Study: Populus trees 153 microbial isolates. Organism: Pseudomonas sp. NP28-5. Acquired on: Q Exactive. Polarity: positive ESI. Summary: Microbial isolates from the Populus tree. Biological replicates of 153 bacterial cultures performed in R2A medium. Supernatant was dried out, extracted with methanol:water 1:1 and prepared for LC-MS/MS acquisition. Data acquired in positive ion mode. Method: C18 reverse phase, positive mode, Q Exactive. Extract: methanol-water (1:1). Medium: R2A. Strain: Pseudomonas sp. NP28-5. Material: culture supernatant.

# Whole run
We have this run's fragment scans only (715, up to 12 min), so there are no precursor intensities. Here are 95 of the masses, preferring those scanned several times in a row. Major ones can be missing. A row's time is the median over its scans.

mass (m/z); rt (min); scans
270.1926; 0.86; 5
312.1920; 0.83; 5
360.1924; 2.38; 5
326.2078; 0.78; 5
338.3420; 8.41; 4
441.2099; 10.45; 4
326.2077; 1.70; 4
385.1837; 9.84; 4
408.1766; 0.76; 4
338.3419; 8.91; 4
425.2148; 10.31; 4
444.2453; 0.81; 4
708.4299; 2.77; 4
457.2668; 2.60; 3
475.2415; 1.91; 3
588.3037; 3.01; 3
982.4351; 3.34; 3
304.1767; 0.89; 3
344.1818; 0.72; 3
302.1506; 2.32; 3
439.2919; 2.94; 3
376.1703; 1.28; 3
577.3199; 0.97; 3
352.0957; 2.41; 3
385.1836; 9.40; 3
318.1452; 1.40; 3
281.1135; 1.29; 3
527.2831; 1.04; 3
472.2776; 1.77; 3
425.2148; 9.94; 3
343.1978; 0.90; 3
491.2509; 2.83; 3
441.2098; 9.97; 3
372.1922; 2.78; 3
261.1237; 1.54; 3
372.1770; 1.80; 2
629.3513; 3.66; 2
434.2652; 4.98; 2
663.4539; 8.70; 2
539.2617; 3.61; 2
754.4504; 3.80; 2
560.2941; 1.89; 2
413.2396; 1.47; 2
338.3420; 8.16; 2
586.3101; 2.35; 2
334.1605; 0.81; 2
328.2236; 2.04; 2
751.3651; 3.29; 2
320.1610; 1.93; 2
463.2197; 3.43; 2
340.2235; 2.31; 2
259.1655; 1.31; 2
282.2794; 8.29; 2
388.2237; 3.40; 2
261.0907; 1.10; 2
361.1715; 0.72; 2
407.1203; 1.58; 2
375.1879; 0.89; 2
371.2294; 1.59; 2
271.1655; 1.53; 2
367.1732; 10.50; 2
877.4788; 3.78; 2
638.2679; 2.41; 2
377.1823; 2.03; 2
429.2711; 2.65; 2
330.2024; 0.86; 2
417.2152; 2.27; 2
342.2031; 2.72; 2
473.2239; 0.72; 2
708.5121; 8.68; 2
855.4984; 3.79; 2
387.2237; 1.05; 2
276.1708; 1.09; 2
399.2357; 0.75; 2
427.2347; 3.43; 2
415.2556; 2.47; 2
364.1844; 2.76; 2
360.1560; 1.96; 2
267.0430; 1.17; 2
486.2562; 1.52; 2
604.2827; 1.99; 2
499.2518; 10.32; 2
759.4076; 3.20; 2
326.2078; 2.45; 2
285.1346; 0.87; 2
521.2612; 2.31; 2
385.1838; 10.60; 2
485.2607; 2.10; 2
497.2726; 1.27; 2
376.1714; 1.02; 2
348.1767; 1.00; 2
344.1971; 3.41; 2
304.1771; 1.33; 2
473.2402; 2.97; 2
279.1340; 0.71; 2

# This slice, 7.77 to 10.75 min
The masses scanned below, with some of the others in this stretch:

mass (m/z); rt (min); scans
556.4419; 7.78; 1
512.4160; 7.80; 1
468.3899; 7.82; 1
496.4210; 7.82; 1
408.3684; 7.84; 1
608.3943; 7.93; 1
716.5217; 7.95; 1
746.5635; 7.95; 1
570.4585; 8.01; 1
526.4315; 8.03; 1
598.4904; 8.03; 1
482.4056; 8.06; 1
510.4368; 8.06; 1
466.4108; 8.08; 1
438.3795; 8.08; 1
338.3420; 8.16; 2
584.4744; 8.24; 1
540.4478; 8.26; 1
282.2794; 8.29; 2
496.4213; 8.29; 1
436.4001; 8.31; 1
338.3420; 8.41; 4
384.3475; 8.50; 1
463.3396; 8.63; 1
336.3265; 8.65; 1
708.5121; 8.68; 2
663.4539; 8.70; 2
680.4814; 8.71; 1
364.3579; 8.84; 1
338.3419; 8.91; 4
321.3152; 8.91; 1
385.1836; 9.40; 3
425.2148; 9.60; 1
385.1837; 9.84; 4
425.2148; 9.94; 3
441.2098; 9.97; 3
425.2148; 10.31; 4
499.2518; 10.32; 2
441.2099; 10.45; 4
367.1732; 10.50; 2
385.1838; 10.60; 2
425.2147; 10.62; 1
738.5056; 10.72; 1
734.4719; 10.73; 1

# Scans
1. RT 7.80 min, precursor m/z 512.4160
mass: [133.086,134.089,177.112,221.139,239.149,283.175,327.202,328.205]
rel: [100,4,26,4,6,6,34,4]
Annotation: C26H58NO8+; most likely C26H54O8 as [M+NH4]+. No structure assigned. Estimated probability 0.96. Class: Organooxygen compounds.
Candidates for C26H54O8 [M+NH4]+, with the chance of each: Dodecylheptaglycol, CCCCCCCCCCCCOCCOCCOCCOCCOCCOCCOCCO, p=0.38 | CCCCCCCCCCC(C)OCCOCCOCCOCCOCCOCCOCCO (in silico), p=0.04 | CCCCCCCC(CCCC)OCCOCCOCCOCCOCCOCCOCCO, p=0.04 | none of these, p=0.54
Annotated peaks: 327.202: C14H31O8+ | 283.175: C12H27O7+ | 239.149: C10H23O6+ | 177.112: C8H17O4+ | 133.086: C6H13O3+

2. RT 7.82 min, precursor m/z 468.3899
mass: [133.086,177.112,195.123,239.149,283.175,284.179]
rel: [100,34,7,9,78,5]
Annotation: C24H54NO7+; most likely C24H50O7 as [M+NH4]+. No structure assigned. Estimated probability 0.96. Class: Organooxygen compounds.
Annotated peaks: 283.175: C12H27O7+ | 239.149: C10H23O6+ | 195.123: C8H19O5+

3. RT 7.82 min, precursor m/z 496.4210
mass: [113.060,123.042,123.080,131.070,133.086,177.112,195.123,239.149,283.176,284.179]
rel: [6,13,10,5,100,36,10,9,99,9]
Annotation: C26H58NO7+; most likely C26H54O7 as [M+NH4]+. No structure assigned. Estimated probability 0.91. Class: Organooxygen compounds.
Candidates for C26H54O7 [M+NH4]+, with the chance of each: 3,6,9,12,15,18-Hexaoxadotriacontan-1-ol, CCCCCCCCCCCCCCOCCOCCOCCOCCOCCOCCO, p=0.43 | CCCCCCCCCCCCC(C)OCCOCCOCCOCCOCCOCCO (in silico), p=0.07 | none of these, p=0.50
Annotated peaks: 283.176: C12H27O7+ | 239.149: C10H23O6+ | 195.123: C8H19O5+ | 131.070: C6H11O3+ | 123.080: C8H11O+ | 113.060: C6H9O2+

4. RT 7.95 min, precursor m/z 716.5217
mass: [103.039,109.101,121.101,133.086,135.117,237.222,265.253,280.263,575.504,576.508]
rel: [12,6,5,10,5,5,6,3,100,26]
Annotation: Fragments are those of a phosphatidylethanolamine. Mass fits PE 34:2, C39H74NO8P, as [M+H]+.
Annotated peaks: 575.504: C37H67O4+ | 265.253: C18H33O+ | 237.222: C16H29O+ | 135.117: C10H15+ | 121.101: C9H13+ | 109.101: C8H13+ | 103.039: C4H7O3+

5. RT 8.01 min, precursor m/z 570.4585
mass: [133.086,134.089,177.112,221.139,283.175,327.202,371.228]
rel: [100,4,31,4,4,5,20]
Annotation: C29H64NO9+; most likely C29H60O9 as [M+NH4]+. No structure assigned. Estimated probability 0.92. Class: Organooxygen compounds.
Candidates for C29H60O9 [M+NH4]+, with the chance of each: CCCCCCCCCCCC(C)OCCOCCOCCOCCOCCOCCOCCOCCO, p=0.27 | CCCCCCCCCCCCCOCCOCCOCCOCCOCCOCCOCCOCCO, p=0.18 | none of these, p=0.55
Annotated peaks: 371.228: C16H35O9+ | 327.202: C14H31O8+ | 221.139: C10H21O5+ | 177.112: C8H17O4+ | 133.086: C6H13O3+

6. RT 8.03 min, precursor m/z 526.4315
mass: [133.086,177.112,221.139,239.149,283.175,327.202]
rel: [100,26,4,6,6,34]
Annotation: C27H60NO8+; most likely C27H56O8 as [M+NH4]+. No structure assigned. Estimated probability 0.98. Class: Organooxygen compounds.
Candidates for C27H56O8 [M+NH4]+, with the chance of each: CCCCCCCCCCCCCOCCOCCOCCOCCOCCOCCOCCO, p=0.17 | CCCCCCCCCCCC(C)OCCOCCOCCOCCOCCOCCOCCO (in silico), p=0.09 | none of these, p=0.74
Annotated peaks: 327.202: C14H31O8+ | 283.175: C12H27O7+ | 239.149: C10H23O6+

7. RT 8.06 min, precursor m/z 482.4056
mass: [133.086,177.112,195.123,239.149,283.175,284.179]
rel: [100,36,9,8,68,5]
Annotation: C25H56NO7+; most likely C25H52O7 as [M+NH4]+. No structure assigned. Estimated probability 0.90. Class: Organooxygen compounds.
Candidates for C25H52O7 [M+NH4]+, with the chance of each: CCCCCCCCCCCCCOCCOCCOCCOCCOCCOCCO, p=0.24 | CCCCCCCCCCCC(C)OCCOCCOCCOCCOCCOCCO (in silico), p=0.08 | none of these, p=0.68
Annotated peaks: 283.175: C12H27O7+ | 239.149: C10H23O6+ | 195.123: C8H19O5+

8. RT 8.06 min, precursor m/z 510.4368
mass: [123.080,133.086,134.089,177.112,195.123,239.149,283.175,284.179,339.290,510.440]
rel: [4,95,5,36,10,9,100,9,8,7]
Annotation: C27H60NO7+; most likely C27H56O7 as [M+NH4]+. No structure assigned. Estimated probability 0.91.
Candidates for C27H56O7 [M+NH4]+, with the chance of each: CCCCCCCCCCCCCCCOCCOCCOCCOCCOCCOCCO, p=0.33 | CCCCCCCCCCCCCC(C)OCCOCCOCCOCCOCCOCCO (in silico), p=0.06 | none of these, p=0.61
Annotated peaks: 510.440: C27H60NO7+ precursor | 283.175: C12H27O7+ | 239.149: C10H23O6+ | 195.123: C8H19O5+ | 123.080: C8H11O+

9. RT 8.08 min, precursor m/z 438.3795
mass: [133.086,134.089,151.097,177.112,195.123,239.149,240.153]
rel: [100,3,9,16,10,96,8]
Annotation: C23H52NO6+; most likely C23H48O6 as [M+NH4]+. No structure assigned. Estimated probability 0.92. Class: Organooxygen compounds.
Candidates for C23H48O6 [M+NH4]+, with the chance of each: 2-[2-[2-[2-(2-tridecoxyethoxy)ethoxy]ethoxy]ethoxy]ethanol, CCCCCCCCCCCCCOCCOCCOCCOCCOCCO, p=0.13 | CCCCCCCCCCCC(C)OCCOCCOCCOCCOCCO (in silico), p=0.12 | none of these, p=0.75
Annotated peaks: 239.149: C10H23O6+ | 195.123: C8H19O5+ | 151.097: C6H15O4+

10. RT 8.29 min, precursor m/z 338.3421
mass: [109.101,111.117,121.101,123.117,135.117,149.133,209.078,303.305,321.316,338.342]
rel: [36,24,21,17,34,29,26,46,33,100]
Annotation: [M+H]+ of C22H43NO. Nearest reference: FA 22:1 amide; the fit is partial. Compound class: fatty acid amide.
Annotated peaks: 338.342: C22H44NO+ precursor | 321.316: C22H41O+ (NH3 lost) | 303.305: C22H39+ (H2O + NH3 lost) | 149.133: C11H17+ | 135.117: C10H15+ | 123.117: C9H15+ | 121.101: C9H13+ | 111.117: C8H15+ | 109.101: C8H13+

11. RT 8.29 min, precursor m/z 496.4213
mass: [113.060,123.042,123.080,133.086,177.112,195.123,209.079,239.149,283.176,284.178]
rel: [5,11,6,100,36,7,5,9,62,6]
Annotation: C26H58NO7+; most likely C26H54O7 as [M+NH4]+. No structure assigned. Estimated probability 0.92. Class: Organooxygen compounds.
Candidates for C26H54O7 [M+NH4]+, with the chance of each: 3,6,9,12,15,18-Hexaoxadotriacontan-1-ol, CCCCCCCCCCCCCCOCCOCCOCCOCCOCCOCCO, p=0.43 | CCCCCCCCCCCCC(C)OCCOCCOCCOCCOCCOCCO (in silico), p=0.07 | none of these, p=0.50
Annotated peaks: 283.176: C12H27O7+ | 239.149: C10H23O6+ | 195.123: C8H19O5+ | 123.080: C8H11O+ | 113.060: C6H9O2+

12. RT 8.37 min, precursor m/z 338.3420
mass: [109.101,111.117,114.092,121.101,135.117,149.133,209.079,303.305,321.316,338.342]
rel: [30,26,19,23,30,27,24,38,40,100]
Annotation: C22H43NO, [M+H]+: FA 22:1 amide or an isomer (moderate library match). Compound class: fatty acid amide.
Annotated peaks: 338.342: C22H44NO+ precursor | 321.316: C22H41O+ (NH3 lost) | 303.305: C22H39+ (H2O + NH3 lost) | 149.133: C11H17+ | 135.117: C10H15+ | 121.101: C9H13+ | 114.092: C6H12NO+ | 111.117: C8H15+ | 109.101: C8H13+

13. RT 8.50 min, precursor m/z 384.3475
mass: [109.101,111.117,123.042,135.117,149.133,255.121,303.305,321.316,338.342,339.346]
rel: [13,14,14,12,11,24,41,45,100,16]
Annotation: C23H46NO3+; most likely C23H45NO3 as [M+H]+. No structure assigned. Estimated probability 0.98.
Annotated peaks: 338.342: C22H44NO+ (CH2O2 lost) | 321.316: C22H41O+ (CH5NO2 lost) | 303.305: C22H39+ | 149.133: C11H17+ | 135.117: C10H15+ | 111.117: C8H15+ | 109.101: C8H13+

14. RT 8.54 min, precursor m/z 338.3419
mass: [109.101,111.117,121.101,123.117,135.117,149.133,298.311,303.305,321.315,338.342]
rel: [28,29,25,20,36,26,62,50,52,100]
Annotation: Ion formula C22H44NO+; adduct and structure open. Estimated probability 1.00.
Annotated peaks: 338.342: C22H44NO+ precursor | 321.315: C22H41O+ (NH3 lost) | 303.305: C22H39+ (H2O + NH3 lost) | 298.311: C19H40NO+ (C3H4 lost) | 149.133: C11H17+ | 135.117: C10H15+ | 123.117: C9H15+ | 121.101: C9H13+ | 111.117: C8H15+ | 109.101: C8H13+

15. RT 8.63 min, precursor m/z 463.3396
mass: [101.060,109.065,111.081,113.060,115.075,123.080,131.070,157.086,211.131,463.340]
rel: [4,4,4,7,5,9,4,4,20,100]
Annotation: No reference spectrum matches. Formula: undetermined. By mass alone: 131.070 C6H11O3+, 123.080 C8H11O+, 115.075 C6H11O2+, 113.060 C6H9O2+, 111.081 C7H11O+, 109.065 C7H9O+, 101.060 C5H9O2+.

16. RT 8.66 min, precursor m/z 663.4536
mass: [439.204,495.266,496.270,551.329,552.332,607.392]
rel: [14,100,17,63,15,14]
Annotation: Neutral formula C42H63O4P ([M+H]+); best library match Tris(2,4-di-tert-butylphenyl)phosphate, SMILES CC(C)(C)c1ccc(OP(=O)(Oc2ccc(C(C)(C)C)cc2C(C)(C)C)Oc2ccc(C(C)(C)C)cc2C(C)(C)C)c(C(C)(C)C)c1. Class: Organic phosphoric acids and derivatives.
Annotated peaks: 607.392: C38H56O4P+ (C4H8 lost) | 551.329: C34H48O4P+ | 495.266: C30H40O4P+ | 439.204: C26H32O4P+

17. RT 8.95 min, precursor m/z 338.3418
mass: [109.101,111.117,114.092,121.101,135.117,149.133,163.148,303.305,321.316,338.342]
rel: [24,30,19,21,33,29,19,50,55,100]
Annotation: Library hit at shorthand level: FA 22:1 amide | C22H43NO | [M+H]+. Class: fatty acid amide.
Annotated peaks: 338.342: C22H44NO+ precursor | 321.316: C22H41O+ (NH3 lost) | 303.305: C22H39+ (H2O + NH3 lost) | 163.148: C12H19+ | 149.133: C11H17+ | 135.117: C10H15+ | 121.101: C9H13+ | 114.092: C6H12NO+ | 111.117: C8H15+ | 109.101: C8H13+

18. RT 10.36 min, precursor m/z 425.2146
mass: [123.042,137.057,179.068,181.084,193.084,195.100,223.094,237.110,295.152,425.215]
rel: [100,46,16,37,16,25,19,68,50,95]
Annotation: C20H34NaO8+; most likely C20H34O8 as [M+Na]+. No structure assigned. Estimated probability 0.90.
Annotated peaks: 425.215: C20H34NaO8+ precursor | 295.152: C14H24NaO5+ | 237.110: C11H18NaO4+ | 223.094: C10H16NaO4+ | 195.100: C9H16NaO3+ | 193.084: C9H14NaO3+ | 181.084: C8H14NaO3+ | 179.068: C8H12NaO3+ | 137.057: C6H10NaO2+ | 123.042: C5H8NaO2+

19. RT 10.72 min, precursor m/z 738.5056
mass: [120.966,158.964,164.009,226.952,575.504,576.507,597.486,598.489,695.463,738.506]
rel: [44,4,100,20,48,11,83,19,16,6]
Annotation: C39H74NNaO8P+; most likely C39H74NO8P as [M+Na]+. No structure assigned. Estimated probability 0.93. Class: Glycerophospholipids.
Annotated peaks: 738.506: C39H74NNaO8P+ precursor | 695.463: C37H69NaO8P+ (C2H5N lost) | 575.504: C37H67O4+ | 164.009: C2H8NNaO4P+

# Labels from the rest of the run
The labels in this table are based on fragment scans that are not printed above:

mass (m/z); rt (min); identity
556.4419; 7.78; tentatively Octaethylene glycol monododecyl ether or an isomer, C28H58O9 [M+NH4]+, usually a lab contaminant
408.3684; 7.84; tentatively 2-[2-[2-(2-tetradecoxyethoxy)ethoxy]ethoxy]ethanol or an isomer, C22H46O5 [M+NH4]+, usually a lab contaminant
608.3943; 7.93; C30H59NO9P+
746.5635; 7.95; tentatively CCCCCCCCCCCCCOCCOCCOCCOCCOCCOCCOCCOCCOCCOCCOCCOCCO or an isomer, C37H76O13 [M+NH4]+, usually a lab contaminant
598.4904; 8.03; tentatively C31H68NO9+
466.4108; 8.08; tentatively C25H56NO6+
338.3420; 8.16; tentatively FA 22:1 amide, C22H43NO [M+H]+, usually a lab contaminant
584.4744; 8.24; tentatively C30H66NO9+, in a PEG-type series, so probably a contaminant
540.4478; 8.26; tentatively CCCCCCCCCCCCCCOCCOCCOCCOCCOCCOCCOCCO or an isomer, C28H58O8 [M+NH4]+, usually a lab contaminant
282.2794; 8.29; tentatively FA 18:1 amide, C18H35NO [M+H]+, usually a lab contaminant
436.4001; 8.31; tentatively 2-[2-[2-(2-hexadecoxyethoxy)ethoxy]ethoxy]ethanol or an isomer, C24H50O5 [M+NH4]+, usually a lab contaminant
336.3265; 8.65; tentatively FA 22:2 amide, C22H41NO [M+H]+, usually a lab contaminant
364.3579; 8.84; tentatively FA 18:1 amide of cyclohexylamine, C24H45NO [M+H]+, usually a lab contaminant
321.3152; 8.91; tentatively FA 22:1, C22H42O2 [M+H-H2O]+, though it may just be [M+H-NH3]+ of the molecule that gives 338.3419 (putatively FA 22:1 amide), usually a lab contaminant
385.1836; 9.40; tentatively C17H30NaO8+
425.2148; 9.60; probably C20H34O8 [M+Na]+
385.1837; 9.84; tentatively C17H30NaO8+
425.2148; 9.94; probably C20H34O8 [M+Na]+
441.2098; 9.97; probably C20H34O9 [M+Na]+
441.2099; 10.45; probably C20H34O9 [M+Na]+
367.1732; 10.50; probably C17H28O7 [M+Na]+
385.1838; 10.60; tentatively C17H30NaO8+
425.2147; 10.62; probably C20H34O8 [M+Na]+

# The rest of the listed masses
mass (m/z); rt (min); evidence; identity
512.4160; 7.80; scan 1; probably C26H54O8 [M+NH4]+, in a PEG-type series, so probably a contaminant
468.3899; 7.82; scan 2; probably C24H50O7 [M+NH4]+, in a PEG-type series, so probably a contaminant
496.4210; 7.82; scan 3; probably C26H54O7 [M+NH4]+
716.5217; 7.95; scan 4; PE 34:2, C39H74NO8P [M+H]+
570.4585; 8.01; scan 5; probably C29H60O9 [M+NH4]+
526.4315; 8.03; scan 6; probably C27H56O8 [M+NH4]+
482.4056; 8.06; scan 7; probably C25H52O7 [M+NH4]+
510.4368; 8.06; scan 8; probably C27H56O7 [M+NH4]+
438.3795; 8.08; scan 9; probably C23H48O6 [M+NH4]+
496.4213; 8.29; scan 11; probably C26H54O7 [M+NH4]+, in a PEG-type series, so probably a contaminant
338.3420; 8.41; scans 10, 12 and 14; tentatively FA 22:1 amide or an isomer, C22H43NO [M+H]+, usually a lab contaminant
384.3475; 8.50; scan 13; probably C23H45NO3 [M+H]+
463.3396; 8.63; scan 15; unlabelled
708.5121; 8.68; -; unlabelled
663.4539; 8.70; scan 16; putatively Tris(2,4-di-tert-butylphenyl)phosphate, C42H63O4P [M+H]+, usually a lab contaminant
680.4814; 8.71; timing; probably [M+NH4]+ of the molecule that gives 663.4539 (putatively Tris(2,4-di-tert-butylphenyl)phosphate), usually a lab contaminant
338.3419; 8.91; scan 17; putatively FA 22:1 amide, C22H43NO [M+H]+, usually a lab contaminant
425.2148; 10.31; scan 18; probably C20H34O8 [M+Na]+
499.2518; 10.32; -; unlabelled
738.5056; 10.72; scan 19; probably C39H74NO8P [M+Na]+
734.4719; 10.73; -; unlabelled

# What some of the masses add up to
- At 8.70 min, 2 masses probably come from one molecule, putatively Tris(2,4-di-tert-butylphenyl)phosphate (C42H63O4P), usually a lab contaminant: 663.4539 [M+H]+ and 680.4814 [M+NH4]+.